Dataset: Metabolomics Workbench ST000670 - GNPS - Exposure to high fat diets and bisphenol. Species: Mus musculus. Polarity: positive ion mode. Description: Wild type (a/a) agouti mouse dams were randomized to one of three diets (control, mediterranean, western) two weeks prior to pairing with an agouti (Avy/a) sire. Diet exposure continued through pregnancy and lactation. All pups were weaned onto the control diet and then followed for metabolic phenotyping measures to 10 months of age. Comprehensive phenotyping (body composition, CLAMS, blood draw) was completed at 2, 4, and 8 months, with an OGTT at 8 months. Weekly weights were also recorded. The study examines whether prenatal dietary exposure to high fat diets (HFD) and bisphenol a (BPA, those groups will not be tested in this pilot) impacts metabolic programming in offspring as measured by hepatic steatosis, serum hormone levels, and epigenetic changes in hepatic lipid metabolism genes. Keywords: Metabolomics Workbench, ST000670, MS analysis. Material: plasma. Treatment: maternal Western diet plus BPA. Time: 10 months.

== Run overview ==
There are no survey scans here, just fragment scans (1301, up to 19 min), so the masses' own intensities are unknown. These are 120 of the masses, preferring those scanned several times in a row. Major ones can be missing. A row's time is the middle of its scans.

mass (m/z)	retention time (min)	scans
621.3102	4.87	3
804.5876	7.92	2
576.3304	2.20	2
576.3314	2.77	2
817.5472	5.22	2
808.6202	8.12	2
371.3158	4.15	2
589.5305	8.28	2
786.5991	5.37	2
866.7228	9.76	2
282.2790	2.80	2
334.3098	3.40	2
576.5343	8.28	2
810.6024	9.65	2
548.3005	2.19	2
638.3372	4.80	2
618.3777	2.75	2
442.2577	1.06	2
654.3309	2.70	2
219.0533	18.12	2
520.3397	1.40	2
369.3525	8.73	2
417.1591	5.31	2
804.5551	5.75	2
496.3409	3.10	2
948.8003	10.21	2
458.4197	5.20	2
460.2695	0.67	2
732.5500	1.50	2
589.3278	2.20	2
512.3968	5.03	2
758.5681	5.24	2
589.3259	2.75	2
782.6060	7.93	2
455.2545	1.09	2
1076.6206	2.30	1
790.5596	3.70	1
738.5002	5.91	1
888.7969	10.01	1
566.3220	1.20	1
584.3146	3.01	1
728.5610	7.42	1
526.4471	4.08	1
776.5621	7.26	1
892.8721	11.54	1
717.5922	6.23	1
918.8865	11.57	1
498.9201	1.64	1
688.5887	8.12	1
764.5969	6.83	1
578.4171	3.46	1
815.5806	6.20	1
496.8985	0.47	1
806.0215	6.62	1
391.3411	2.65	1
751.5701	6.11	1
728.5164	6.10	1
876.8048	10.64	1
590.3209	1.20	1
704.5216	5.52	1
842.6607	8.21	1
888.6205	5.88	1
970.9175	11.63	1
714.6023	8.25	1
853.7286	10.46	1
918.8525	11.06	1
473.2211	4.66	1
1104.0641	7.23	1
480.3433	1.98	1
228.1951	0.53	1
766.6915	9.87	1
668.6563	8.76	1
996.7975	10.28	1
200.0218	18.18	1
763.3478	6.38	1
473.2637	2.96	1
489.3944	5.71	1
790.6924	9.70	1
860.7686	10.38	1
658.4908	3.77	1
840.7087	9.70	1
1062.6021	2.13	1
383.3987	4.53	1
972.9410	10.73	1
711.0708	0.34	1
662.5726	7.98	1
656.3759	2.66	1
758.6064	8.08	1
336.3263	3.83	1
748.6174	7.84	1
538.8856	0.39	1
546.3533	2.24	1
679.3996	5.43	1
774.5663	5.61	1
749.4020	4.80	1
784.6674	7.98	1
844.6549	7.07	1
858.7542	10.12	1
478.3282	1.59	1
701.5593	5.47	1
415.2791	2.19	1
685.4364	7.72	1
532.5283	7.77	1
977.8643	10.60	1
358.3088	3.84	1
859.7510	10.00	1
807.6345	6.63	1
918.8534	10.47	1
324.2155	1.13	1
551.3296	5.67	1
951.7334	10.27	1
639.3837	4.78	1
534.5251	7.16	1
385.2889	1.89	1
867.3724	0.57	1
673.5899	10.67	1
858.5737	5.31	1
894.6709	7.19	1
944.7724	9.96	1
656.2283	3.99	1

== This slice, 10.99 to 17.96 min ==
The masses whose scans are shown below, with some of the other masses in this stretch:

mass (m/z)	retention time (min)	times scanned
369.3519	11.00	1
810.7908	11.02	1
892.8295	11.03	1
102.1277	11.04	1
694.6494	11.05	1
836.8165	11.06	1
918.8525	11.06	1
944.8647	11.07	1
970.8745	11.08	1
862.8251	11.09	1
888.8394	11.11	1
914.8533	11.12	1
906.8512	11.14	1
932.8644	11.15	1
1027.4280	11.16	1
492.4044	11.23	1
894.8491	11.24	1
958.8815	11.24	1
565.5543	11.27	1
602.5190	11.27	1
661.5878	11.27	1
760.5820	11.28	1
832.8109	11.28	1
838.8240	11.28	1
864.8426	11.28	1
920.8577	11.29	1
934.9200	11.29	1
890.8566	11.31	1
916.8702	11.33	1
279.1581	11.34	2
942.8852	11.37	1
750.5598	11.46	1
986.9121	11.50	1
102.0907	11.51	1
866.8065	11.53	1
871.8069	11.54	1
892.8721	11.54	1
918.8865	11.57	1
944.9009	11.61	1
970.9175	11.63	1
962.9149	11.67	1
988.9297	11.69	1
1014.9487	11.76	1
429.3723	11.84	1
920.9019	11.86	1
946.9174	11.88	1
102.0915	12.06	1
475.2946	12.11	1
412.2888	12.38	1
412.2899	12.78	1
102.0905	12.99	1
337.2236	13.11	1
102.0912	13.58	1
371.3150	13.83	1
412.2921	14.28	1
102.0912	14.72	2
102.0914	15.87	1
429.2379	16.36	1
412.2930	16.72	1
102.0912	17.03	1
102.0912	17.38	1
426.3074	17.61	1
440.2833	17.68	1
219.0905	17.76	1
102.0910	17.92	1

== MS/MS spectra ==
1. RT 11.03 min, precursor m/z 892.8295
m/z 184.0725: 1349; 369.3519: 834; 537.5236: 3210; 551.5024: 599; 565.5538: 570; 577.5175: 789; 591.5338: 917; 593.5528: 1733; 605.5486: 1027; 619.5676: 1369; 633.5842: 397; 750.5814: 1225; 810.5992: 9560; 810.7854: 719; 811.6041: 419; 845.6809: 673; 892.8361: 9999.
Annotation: Composition C56H110NO6+; not identified further. This scan alone may not settle the call.

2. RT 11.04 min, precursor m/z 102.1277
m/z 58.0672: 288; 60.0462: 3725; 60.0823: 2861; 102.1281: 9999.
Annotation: Ion formula probably C6H16N+.

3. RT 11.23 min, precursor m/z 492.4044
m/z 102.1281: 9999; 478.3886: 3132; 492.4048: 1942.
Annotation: Ion formula probably C30H54NO4+. Estimated probability 0.50.
Peak formulas, by exact mass: 492.4048 precursor; 478.3886 C29H52NO4+ (CH2 lost); 102.1281 C6H16N+

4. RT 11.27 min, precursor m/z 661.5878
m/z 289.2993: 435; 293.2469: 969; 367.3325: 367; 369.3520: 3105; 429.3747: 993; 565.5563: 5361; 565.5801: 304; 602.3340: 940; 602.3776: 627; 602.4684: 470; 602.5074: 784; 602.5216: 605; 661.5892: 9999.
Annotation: Ion formula probably C44H78NaO2+. This ion alone may not settle the call.

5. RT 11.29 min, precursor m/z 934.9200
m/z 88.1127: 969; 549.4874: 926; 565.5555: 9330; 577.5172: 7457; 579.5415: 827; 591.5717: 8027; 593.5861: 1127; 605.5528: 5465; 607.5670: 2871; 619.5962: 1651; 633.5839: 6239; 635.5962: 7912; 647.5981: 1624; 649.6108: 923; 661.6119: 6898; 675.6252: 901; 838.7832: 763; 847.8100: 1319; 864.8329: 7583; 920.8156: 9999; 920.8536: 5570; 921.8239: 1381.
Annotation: Ion formula probably C60H120NO5+.

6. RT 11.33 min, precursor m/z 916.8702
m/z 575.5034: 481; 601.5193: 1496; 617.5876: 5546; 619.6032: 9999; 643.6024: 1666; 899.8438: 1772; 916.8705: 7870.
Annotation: Ion formula probably C59H114NO5+.
Peak formulas, by exact mass: 916.8705 precursor; 899.8438 C59H111O5+ (NH3 lost); 643.6024 C43H79O3+; 619.6032 C41H79O3+; 617.5876 C41H77O3+; 575.5034 C37H67O4+

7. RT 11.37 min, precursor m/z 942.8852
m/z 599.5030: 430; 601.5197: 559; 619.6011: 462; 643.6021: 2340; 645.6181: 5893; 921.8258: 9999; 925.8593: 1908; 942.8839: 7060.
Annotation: Composition C61H116NO5+; not identified further. Estimated probability 0.95.
Peak formulas, by exact mass: 942.8839 precursor; 925.8593 C61H113O5+ (NH3 lost); 645.6181 C43H81O3+; 643.6021 C43H79O3+; 619.6011 C41H79O3+; 601.5197 C39H69O4+

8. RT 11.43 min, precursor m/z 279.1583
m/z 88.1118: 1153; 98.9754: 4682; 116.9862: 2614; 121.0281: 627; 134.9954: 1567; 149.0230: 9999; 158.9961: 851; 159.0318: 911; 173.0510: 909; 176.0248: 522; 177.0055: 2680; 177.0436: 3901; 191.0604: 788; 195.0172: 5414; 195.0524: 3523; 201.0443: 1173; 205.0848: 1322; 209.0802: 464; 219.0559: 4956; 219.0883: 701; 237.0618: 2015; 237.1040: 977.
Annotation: Likely formula C16H22O4 ([M+H]+, ion C16H23O4+). Much of the strong signal is not assigned to this ion.

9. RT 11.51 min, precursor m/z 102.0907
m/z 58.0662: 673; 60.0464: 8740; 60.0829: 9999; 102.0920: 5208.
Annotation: Ion formula probably C5H12NO+.

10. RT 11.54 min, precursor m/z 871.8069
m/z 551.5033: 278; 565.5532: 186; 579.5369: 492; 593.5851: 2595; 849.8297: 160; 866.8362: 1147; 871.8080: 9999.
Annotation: Ion formula probably C55H108NaO5+. Estimated probability 0.50.
Peak formulas, by exact mass: 871.8080 precursor; 593.5851 C39H77O3+; 565.5532 C37H73O3+

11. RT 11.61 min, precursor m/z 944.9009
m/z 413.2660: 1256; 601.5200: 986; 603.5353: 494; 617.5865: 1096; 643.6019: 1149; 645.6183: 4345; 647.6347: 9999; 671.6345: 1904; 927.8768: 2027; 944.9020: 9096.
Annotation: Ion formula probably C61H118NO5+.
Peak formulas, by exact mass: 944.9020 precursor; 927.8768 C61H115O5+ (NH3 lost); 671.6345 C45H83O3+; 647.6347 C43H83O3+; 645.6183 C43H81O3+; 643.6019 C43H79O3+; 617.5865 C41H77O3+; 603.5353 C39H71O4+

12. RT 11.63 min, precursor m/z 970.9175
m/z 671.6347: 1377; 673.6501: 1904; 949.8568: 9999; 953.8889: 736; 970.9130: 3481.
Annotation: Ion formula probably C63H120NO5+. This ion alone may not settle the call. Much of the strong signal is not assigned to this ion.

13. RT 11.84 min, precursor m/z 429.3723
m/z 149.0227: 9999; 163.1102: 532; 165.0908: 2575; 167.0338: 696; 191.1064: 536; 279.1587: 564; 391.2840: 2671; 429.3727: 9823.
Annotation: Ion formula probably C29H49O2+. This scan alone may not settle the call.

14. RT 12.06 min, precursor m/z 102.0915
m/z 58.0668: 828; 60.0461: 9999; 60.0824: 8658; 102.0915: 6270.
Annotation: Ion formula probably C5H12NO+.

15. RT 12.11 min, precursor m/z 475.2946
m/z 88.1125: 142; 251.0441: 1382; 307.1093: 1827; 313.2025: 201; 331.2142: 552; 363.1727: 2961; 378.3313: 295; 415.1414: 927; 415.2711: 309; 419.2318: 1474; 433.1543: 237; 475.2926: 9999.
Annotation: Ranked ion formulas (unconfirmed): C30H39N2O3+ 0.12. Neutral losses: C4H8 to 419.2318, C2H4O2 to 415.2711.

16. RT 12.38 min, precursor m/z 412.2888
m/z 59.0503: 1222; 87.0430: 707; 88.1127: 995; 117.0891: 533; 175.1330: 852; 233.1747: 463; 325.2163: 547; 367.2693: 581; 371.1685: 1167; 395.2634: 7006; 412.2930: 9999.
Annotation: Ion formula probably C19H42NO8+. Estimated probability 0.55.
Peak formulas, by exact mass: 412.2930 precursor; 395.2634 C19H39O8+ (NH3 lost); 367.2693 C18H39O7+ (CH3NO lost); 233.1747 C12H25O4+; 175.1330 C9H19O3+; 87.0430 C4H7O2+; 59.0503 C3H7O+
Chance of each structure for C19H38O8 [M+NH4]+: CC(O)COC(C)COC(C)COC(C)COC(C)COC(C)COC=O (in silico): 0.12; other: 0.88

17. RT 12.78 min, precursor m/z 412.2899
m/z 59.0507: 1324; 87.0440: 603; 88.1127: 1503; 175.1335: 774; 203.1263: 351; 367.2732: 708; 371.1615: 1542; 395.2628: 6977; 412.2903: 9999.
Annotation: Ion formula probably C19H42NO8+. Estimated probability 0.55.
Peak formulas, by exact mass: 412.2903 precursor; 395.2628 C19H39O8+ (NH3 lost); 175.1335 C9H19O3+; 87.0440 C4H7O2+

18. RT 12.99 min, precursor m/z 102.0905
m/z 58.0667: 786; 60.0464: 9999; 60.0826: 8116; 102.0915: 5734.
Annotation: Ion formula probably C5H12NO+.

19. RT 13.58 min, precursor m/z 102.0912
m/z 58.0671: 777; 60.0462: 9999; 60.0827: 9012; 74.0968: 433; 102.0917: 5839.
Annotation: Ion formula probably C5H12NO+.

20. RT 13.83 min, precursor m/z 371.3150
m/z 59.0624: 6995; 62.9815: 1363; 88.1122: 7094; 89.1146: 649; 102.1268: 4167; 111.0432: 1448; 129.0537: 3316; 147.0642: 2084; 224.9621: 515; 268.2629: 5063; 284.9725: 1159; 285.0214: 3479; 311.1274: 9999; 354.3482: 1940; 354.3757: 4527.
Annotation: Fragments with one fitting formula: 102.1268 C6H16N+, 88.1122 C5H14N+.

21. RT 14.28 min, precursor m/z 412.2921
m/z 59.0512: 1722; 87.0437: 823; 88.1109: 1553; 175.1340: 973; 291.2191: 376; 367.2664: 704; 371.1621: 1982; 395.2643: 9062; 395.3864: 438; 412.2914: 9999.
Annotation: Neutral losses: NH3 to 395.2643. Fragments with one fitting formula: 87.0437 C4H7O2+.

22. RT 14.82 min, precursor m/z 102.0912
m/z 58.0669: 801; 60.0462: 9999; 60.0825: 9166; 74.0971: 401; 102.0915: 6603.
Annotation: Ion formula probably C5H12NO+.

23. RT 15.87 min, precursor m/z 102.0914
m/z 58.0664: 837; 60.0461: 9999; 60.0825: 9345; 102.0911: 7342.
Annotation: Ion formula probably C5H12NO+.

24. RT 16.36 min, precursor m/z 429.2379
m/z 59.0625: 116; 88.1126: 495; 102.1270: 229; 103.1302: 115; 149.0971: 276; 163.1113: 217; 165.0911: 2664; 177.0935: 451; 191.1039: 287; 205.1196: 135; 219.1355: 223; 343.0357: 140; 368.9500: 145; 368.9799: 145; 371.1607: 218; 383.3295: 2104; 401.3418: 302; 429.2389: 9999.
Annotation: Fragments with one fitting formula: 149.0971 C10H13O+, 102.1270 C6H16N+, 88.1126 C5H14N+.

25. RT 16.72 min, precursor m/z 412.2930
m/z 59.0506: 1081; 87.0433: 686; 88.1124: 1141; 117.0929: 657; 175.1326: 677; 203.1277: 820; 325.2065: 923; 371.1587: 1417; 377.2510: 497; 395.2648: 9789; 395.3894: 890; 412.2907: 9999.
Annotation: Ion formula probably C19H42NO8+. Estimated probability 0.55.
Peak formulas, by exact mass: 412.2907 precursor; 395.2648 C19H39O8+ (NH3 lost); 377.2510 C19H37O7+ (H2O + NH3 lost); 203.1277 C10H19O4+; 175.1326 C9H19O3+; 87.0433 C4H7O2+
Chance of each structure for C19H38O8 [M+NH4]+: CC(O)COC(C)COC(C)COC(C)COC(C)COC(C)COC=O (in silico): 0.12; other: 0.88

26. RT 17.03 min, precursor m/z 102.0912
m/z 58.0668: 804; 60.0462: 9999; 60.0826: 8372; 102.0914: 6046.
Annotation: Ion formula probably C5H12NO+.

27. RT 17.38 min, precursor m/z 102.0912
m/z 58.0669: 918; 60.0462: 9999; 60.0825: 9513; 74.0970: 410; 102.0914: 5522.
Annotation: Ion formula probably C5H12NO+.

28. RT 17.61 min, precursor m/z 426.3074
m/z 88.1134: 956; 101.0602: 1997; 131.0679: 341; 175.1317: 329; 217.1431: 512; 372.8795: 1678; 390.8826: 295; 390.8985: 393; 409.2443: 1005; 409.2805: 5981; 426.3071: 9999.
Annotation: Ranked ion formulas (unconfirmed): C20H44NO8+ 0.70. Under C20H44NO8+: fragments: 409.2805 C20H41O8+, 217.1431 C11H21O4+, 101.0602 C5H9O2+. Neutral losses: NH3 to 409.2805.

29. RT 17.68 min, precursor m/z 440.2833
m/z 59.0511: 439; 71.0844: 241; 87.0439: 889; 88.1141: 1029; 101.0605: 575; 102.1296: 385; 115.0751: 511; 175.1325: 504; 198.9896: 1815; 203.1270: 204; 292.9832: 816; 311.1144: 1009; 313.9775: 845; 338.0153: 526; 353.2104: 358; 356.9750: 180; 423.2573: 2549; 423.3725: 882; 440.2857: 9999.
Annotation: Neutral losses: NH3 to 423.2573. Fragments with one fitting formula: 101.0605 C5H9O2+, 87.0439 C4H7O2+, 71.0844 C5H11+.

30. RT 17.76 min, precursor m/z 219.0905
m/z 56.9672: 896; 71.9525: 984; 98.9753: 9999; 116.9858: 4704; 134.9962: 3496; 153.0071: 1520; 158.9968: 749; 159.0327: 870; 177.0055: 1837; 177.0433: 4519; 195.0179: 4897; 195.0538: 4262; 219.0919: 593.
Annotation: Reads as metal adduct ion. Estimated probability 0.55.

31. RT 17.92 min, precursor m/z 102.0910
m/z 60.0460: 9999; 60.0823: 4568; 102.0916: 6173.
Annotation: Ion formula probably C5H12NO+.

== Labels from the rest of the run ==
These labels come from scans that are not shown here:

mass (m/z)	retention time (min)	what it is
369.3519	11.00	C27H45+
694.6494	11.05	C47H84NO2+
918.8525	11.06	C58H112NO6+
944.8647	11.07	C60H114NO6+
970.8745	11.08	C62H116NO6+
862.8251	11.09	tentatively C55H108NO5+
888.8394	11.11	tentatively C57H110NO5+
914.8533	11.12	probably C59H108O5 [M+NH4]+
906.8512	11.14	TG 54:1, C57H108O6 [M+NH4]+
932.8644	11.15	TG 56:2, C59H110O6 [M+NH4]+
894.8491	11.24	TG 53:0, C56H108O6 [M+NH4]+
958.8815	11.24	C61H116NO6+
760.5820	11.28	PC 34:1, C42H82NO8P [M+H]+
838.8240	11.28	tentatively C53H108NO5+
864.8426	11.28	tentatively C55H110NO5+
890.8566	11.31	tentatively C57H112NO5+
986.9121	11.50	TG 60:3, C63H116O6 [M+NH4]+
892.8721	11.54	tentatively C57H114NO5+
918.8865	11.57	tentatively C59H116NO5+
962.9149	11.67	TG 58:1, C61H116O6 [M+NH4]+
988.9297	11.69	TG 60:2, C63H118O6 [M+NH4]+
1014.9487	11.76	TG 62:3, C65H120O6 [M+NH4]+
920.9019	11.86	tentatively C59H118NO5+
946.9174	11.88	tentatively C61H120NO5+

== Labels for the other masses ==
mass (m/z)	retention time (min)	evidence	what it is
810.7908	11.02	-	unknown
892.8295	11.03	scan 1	probably C56H110NO6+
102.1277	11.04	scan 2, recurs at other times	tentatively C6H16N+ (perhaps background, or a peak's tail)
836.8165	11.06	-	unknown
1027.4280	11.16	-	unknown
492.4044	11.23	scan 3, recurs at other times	tentatively C30H54NO4+ (perhaps background, or a peak's tail)
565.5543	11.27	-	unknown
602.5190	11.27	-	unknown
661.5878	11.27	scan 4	tentatively C44H78NaO2+
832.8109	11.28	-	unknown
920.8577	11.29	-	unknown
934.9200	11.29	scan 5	tentatively C60H120NO5+
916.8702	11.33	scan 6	tentatively C59H114NO5+
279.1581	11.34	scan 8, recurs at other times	probably C16H22O4 [M+H]+ (the spectrum may be mixed) (perhaps background, or a peak's tail)
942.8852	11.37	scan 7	C61H116NO5+
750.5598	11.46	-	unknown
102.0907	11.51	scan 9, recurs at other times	tentatively C5H12NO+ (perhaps background, or a peak's tail)
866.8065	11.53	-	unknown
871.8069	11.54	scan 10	tentatively C55H108NaO5+
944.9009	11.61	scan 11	tentatively C61H118NO5+
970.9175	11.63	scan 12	tentatively C63H120NO5+ (the spectrum may be mixed)
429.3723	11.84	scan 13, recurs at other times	tentatively C29H49O2+ (perhaps background, or a peak's tail)
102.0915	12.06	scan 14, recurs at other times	tentatively C5H12NO+ (perhaps background, or a peak's tail)
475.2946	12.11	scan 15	unknown
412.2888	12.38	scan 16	tentatively C19H42NO8+
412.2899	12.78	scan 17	tentatively C19H42NO8+
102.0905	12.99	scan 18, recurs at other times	tentatively C5H12NO+ (perhaps background, or a peak's tail)
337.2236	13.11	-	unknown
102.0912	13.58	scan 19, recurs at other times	tentatively C5H12NO+ (perhaps background, or a peak's tail)
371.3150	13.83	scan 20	unknown
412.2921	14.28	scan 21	unknown
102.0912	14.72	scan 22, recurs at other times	tentatively C5H12NO+ (perhaps background, or a peak's tail)
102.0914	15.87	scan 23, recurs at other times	tentatively C5H12NO+ (perhaps background, or a peak's tail)
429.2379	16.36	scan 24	unknown
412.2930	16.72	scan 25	tentatively C19H42NO8+
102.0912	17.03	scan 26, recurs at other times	tentatively C5H12NO+ (perhaps background, or a peak's tail)
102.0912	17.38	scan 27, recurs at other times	tentatively C5H12NO+ (perhaps background, or a peak's tail)
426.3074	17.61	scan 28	unknown
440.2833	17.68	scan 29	unknown
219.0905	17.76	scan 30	probably a metal adduct ion
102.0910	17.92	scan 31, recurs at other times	tentatively C5H12NO+ (perhaps background, or a peak's tail)